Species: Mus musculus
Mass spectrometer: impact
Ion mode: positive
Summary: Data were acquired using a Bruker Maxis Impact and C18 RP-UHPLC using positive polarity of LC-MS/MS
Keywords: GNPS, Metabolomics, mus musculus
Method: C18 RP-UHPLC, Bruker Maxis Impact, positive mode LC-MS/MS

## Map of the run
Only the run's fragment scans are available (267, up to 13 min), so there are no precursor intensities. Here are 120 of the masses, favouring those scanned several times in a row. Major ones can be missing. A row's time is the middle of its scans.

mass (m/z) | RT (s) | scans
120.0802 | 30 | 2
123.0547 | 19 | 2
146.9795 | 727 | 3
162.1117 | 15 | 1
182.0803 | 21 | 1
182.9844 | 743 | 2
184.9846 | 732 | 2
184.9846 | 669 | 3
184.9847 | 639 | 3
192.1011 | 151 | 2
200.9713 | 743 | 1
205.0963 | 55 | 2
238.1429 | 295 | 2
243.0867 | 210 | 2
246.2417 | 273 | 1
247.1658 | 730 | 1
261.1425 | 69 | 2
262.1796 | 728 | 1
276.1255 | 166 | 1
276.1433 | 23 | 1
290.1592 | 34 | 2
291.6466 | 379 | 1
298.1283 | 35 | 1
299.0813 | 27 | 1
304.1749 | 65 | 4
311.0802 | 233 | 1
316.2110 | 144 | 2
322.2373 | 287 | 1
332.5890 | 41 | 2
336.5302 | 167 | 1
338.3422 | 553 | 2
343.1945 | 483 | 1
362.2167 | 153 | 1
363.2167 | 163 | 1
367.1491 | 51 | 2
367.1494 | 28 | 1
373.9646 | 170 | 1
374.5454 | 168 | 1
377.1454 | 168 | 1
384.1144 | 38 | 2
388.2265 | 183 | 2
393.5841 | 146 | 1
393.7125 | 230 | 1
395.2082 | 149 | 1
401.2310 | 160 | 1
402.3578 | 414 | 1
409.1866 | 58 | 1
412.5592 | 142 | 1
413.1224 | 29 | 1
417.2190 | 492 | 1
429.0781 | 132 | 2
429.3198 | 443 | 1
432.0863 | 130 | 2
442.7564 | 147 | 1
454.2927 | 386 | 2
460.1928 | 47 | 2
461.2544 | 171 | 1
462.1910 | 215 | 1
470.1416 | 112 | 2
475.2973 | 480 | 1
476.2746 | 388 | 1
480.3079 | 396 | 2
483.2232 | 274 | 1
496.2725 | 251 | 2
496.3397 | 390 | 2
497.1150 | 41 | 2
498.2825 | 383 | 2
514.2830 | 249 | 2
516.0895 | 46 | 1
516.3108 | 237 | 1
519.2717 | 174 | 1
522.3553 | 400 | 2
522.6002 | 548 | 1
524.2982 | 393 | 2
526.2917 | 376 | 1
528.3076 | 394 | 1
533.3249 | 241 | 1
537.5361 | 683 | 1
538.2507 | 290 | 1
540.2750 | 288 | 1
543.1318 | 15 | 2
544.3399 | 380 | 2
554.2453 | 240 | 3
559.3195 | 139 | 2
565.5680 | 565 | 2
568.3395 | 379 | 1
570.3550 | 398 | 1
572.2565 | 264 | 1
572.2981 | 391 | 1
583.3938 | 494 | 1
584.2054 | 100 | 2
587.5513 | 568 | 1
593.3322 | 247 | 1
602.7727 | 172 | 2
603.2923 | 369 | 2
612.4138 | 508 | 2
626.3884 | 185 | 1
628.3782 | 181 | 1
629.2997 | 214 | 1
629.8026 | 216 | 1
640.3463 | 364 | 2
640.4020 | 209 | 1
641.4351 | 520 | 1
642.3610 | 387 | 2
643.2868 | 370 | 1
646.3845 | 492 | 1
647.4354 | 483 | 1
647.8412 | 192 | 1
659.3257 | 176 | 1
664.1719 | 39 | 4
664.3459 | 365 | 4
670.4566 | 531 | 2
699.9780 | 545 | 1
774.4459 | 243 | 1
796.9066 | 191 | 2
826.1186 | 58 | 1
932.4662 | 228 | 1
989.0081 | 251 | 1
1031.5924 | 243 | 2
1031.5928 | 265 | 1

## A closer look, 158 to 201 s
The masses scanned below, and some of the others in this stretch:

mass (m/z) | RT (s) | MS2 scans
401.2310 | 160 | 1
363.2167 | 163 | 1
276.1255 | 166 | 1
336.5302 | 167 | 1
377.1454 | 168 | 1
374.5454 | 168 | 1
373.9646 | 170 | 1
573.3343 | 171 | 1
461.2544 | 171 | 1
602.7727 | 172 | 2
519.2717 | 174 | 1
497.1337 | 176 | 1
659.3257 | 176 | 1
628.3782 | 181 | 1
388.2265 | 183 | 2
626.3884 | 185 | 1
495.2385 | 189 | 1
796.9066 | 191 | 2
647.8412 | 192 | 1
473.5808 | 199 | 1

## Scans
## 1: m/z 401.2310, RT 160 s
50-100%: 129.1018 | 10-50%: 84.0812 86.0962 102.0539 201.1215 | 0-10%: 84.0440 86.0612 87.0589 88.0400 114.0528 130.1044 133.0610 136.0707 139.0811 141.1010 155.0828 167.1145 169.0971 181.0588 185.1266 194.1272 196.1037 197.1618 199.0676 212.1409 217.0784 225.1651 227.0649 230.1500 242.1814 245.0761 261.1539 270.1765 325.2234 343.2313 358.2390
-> Low-mass fragments fit 102.0539 C4H8NO2+, 86.0962 C5H12N+, 84.0812 C5H10N+, 84.0440 C4H6NO+. Formula: undetermined. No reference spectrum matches.

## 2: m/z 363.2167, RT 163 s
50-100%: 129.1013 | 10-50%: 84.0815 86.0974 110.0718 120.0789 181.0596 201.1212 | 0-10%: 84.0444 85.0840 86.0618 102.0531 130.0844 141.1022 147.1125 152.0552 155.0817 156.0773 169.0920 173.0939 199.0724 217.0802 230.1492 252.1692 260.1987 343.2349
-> Low-mass fragments fit 141.1022 C7H13N2O+, 84.0444 C4H6NO+. Formula: undetermined. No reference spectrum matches.

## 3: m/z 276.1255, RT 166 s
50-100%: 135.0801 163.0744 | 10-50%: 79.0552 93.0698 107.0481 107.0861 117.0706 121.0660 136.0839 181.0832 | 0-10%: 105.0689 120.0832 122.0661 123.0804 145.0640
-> Ion formula probably C12H22NO4S+.
Fragment ions: 163.0744 C10H11O2+; 145.0640 C10H9O+; 135.0801 C9H11O+; 123.0804 C8H11O+; 107.0861 C8H11+; 107.0481 C7H7O+; 105.0689 C8H9+; 93.0698 C7H9+

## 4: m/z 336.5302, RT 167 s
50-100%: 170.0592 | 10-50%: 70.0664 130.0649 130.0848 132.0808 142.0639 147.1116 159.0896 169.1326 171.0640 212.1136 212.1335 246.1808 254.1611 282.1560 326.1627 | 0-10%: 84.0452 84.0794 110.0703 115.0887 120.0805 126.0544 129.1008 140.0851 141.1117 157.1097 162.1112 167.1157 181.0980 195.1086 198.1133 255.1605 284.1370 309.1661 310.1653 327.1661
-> Low-mass fragments fit 132.0808 C9H10N+, 130.0649 C9H8N+, 120.0805 C8H10N+, 110.0703 C5H8N3+. Formula: undetermined. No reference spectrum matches.

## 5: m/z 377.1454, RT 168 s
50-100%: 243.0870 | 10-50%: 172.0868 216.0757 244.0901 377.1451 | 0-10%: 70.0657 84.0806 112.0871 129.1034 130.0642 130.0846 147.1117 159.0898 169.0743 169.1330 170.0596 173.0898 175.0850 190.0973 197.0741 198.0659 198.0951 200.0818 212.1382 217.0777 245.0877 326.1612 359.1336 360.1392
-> Tentative: Riboflavin (C17H20N4O6, [M+H]+), Cc1cc2nc3c(=O)[nH]c(=O)nc-3n(CC(O)C(O)C(O)CO)c2cc1C, or a close isomer. (Organoheterocyclic compounds > Pteridines and derivatives).
Fragment ions: 377.1451 C17H21N4O6+ precursor; 359.1336 C17H19N4O5+ (loss of H2O); 200.0818 C11H10N3O+; 198.0659 C11H8N3O+; 172.0868 C10H10N3+

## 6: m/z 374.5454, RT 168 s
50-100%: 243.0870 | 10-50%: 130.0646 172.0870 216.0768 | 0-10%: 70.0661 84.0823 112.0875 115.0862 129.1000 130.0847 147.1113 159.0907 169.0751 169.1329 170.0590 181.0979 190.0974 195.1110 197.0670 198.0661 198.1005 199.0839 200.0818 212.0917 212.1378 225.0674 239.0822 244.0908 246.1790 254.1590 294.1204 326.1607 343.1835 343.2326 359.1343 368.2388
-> Low-mass fragments fit 159.0907 C10H11N2+, 147.1113 C6H15N2O2+, 130.0646 C9H8N+. Formula: undetermined. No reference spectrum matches.

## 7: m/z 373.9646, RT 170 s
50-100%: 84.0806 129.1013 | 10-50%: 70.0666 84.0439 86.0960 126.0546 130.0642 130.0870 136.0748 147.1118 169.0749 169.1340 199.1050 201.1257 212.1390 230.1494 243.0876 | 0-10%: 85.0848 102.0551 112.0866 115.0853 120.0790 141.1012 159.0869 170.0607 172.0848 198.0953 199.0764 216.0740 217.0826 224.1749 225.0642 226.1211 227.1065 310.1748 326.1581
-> Low-mass fragments fit 169.1340 C9H17N2O+, 147.1118 C6H15N2O2+, 130.0642 C9H8N+, 115.0853 C5H11N2O+, 102.0551 C4H8NO2+, 86.0960 C5H12N+, 84.0806 C5H10N+, 84.0439 C4H6NO+. Formula: undetermined. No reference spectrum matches.

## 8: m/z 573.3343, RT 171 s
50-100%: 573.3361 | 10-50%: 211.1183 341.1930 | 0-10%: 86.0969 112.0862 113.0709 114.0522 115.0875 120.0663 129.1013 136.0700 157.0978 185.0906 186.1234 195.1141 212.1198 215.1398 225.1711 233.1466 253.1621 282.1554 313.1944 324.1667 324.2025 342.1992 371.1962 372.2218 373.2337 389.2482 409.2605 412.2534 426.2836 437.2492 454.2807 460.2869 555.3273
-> C24H45N8O8+; most likely C24H44N8O8 as [M+H]+. No structure assigned.
Fragment ions: 573.3361 C24H45N8O8+ precursor; 437.2492 C20H33N6O5+; 412.2534 C19H34N5O5+; 389.2482 C16H33N6O5+; 372.2218 C16H30N5O5+; 225.1711 C11H21N4O+; 211.1183 C9H15N4O2+; 186.1234 C8H16N3O2+; 185.0906 C8H13N2O3+; 129.1013 C6H13N2O+; 112.0862 C5H10N3+; 86.0969 C5H12N+

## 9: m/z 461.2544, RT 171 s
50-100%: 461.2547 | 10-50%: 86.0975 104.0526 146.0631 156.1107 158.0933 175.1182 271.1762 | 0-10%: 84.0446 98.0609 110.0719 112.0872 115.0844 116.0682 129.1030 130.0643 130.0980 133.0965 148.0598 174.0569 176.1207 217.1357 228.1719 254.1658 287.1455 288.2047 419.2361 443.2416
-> C19H37N6O5S+; most likely C19H36N6O5S as [M+H]+. No structure assigned.
Fragment ions: 461.2547 C19H37N6O5S+ precursor; 443.2416 C19H35N6O4S+ (loss of H2O); 288.2047 C17H26N3O+; 271.1762 C12H23N4O3+; 217.1357 C10H21N2OS+; 175.1182 C6H15N4O2+; 174.0569 C7H12NO2S+; 148.0598 C5H10NO4+; 146.0631 C6H12NOS+; 133.0965 C5H13N2O2+; 130.0643 C9H8N+; 112.0872 C5H10N3+; 104.0526 C4H10NS+; 84.0446 C4H6NO+

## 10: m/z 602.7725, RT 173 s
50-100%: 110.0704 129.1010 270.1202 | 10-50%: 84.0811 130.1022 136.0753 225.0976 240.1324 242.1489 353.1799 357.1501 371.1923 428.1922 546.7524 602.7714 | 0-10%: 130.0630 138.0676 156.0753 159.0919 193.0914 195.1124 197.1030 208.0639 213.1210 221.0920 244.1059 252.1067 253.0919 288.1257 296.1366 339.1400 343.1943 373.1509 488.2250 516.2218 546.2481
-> Low-mass fragments fit 110.0704 C5H8N3+, 84.0811 C5H10N+. Formula: undetermined. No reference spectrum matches.

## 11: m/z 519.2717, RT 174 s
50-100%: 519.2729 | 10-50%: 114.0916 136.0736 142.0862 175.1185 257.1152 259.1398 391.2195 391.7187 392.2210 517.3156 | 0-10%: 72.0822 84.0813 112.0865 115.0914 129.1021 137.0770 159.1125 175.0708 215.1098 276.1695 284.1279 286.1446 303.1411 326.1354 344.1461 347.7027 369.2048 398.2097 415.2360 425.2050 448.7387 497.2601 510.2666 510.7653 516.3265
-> Low-mass fragments fit 142.0862 C7H12NO2+, 129.1021 C6H13N2O+, 114.0916 C6H12NO+, 84.0813 C5H10N+. Formula: undetermined. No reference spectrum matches.

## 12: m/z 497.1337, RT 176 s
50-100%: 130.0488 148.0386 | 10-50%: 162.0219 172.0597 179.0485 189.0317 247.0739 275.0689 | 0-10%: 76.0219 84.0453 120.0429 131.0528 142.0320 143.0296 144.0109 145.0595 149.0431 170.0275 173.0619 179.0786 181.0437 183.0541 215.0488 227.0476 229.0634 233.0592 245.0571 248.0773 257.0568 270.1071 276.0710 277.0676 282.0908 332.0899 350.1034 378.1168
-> C20H25N4O9S+; most likely C20H24N4O9S as [M+H]+. No structure assigned. Likely class: Carboxylic acids and derivatives.
Fragment ions: 245.0571 C9H13N2O4S+; 172.0597 C7H10NO4+; 162.0219 C5H8NO3S+; 148.0386 C8H6NO2+; 142.0320 C6H8NOS+; 130.0488 C5H8NO3+; 76.0219 C2H6NS+
Candidates for C20H24N4O9S [M+H]+, with the chance of each: CC(=O)NC(CCC(=O)NC(CSC(=O)c1ccccc1NC=O)C(=O)NCC(=O)O)C(=O)O (in silico) (0.10); something else (0.90)

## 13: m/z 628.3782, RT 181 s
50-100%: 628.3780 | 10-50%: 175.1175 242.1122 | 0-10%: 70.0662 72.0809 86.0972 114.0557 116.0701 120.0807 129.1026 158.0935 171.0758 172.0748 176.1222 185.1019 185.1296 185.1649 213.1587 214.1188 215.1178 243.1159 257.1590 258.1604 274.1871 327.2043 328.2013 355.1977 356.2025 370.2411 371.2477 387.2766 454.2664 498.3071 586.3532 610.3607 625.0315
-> C27H50N9O8+; most likely C27H49N9O8 as [M+H]+. No structure assigned.
Fragment ions: 628.3780 C27H50N9O8+ precursor; 274.1871 C11H24N5O3+; 257.1590 C11H21N4O3+; 242.1122 C10H16N3O4+; 214.1188 C9H16N3O3+; 213.1587 C11H21N2O2+; 185.1649 C10H21N2O+; 175.1175 C6H15N4O2+; 171.0758 C7H11N2O3+; 129.1026 C6H13N2O+

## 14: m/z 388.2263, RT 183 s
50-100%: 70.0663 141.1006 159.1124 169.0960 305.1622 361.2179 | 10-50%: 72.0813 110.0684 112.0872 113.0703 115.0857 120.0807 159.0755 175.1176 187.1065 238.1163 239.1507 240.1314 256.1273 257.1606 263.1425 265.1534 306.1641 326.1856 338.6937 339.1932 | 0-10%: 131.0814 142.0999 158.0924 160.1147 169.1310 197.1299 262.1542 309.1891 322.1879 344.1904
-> Low-mass fragments fit 159.0755 C6H11N2O3+, 120.0807 C8H10N+, 115.0857 C5H11N2O+, 113.0703 C5H9N2O+, 72.0813 C4H10N+. Formula: undetermined. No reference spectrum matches.

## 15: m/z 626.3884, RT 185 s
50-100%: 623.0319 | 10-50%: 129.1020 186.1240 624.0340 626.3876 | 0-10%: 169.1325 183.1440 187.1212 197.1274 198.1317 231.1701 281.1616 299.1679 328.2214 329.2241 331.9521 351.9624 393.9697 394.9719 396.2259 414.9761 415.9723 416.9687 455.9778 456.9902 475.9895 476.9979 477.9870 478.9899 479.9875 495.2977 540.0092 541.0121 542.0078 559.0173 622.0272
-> C29H52N7O8+; most likely C29H51N7O8 as [M+H]+. No structure assigned. Some main peaks are unassigned, so the spectrum may be mixed.

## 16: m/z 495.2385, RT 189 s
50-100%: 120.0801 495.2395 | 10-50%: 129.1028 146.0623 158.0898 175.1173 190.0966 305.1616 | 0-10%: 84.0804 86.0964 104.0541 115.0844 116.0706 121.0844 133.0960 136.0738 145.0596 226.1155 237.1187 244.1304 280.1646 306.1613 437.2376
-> C22H35N6O5S+; most likely C22H34N6O5S as [M+H]+. No structure assigned.
Fragment ions: 495.2395 C22H35N6O5S+ precursor; 306.1613 C16H24N3OS+; 280.1646 C14H22N3O3+; 237.1187 C7H17N4O5+; 190.0966 C10H12N3O+; 175.1173 C6H15N4O2+; 146.0623 C6H12NOS+; 145.0596 C5H9N2O3+; 136.0738 C6H8N4+•; 133.0960 C5H13N2O2+; 129.1028 C6H13N2O+; 120.0801 C8H10N+; 116.0706 C5H10NO2+; 86.0964 C5H12N+; 84.0804 C5H10N+
Candidates for C22H34N6O5S [M+H]+, with the chance of each: CSCCC(NC(C)=O)C(=O)NC(Cc1ccccc1)C(=O)NC(CCCNC(=N)N)C(=O)O (in silico) (0.12); something else (0.88)

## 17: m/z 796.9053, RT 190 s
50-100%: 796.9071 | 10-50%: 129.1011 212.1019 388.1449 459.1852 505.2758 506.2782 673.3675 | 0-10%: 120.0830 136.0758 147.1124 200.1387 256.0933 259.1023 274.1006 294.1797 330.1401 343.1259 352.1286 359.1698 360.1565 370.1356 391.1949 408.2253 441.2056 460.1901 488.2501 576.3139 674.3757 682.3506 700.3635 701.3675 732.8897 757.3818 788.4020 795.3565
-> Precursor loses CH2O2 + H2O to 732.8897. Low-mass fragments fit 136.0758 C8H10NO+. Formula: undetermined. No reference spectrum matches.

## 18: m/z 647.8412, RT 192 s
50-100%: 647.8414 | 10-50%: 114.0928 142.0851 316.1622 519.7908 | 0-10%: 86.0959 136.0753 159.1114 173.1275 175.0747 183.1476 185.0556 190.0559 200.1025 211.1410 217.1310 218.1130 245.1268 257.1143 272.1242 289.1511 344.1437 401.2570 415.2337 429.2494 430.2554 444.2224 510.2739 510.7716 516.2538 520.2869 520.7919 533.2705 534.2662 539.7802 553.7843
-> Low-mass fragments fit 86.0959 C5H12N+. Formula: undetermined. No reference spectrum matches.

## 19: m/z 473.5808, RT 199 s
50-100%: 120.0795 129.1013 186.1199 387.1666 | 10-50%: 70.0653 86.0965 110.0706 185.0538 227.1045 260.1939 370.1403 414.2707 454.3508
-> Low-mass fragments fit 120.0795 C8H10N+, 110.0706 C5H8N3+, 86.0965 C5H12N+, 70.0653 C4H8N+. Formula: undetermined. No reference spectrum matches.

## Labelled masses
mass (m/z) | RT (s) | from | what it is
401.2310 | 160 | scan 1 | unlabelled
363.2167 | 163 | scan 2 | unlabelled
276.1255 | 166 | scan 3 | tentatively C12H22NO4S+
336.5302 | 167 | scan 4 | unlabelled
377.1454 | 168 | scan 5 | tentatively Riboflavin or an isomer, C17H20N4O6 [M+H]+
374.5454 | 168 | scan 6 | unlabelled
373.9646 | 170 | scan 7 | unlabelled
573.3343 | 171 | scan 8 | probably C24H44N8O8 [M+H]+
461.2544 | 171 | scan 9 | probably C19H36N6O5S [M+H]+
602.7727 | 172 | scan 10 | unlabelled
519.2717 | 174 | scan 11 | unlabelled
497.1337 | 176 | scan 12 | probably C20H24N4O9S [M+H]+
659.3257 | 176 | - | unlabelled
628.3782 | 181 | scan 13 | probably C27H49N9O8 [M+H]+
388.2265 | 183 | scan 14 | unlabelled
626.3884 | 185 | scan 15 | probably C29H51N7O8 [M+H]+ (the spectrum may be mixed)
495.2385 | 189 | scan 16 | probably C22H34N6O5S [M+H]+
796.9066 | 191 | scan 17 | unlabelled
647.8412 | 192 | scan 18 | unlabelled
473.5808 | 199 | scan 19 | unlabelled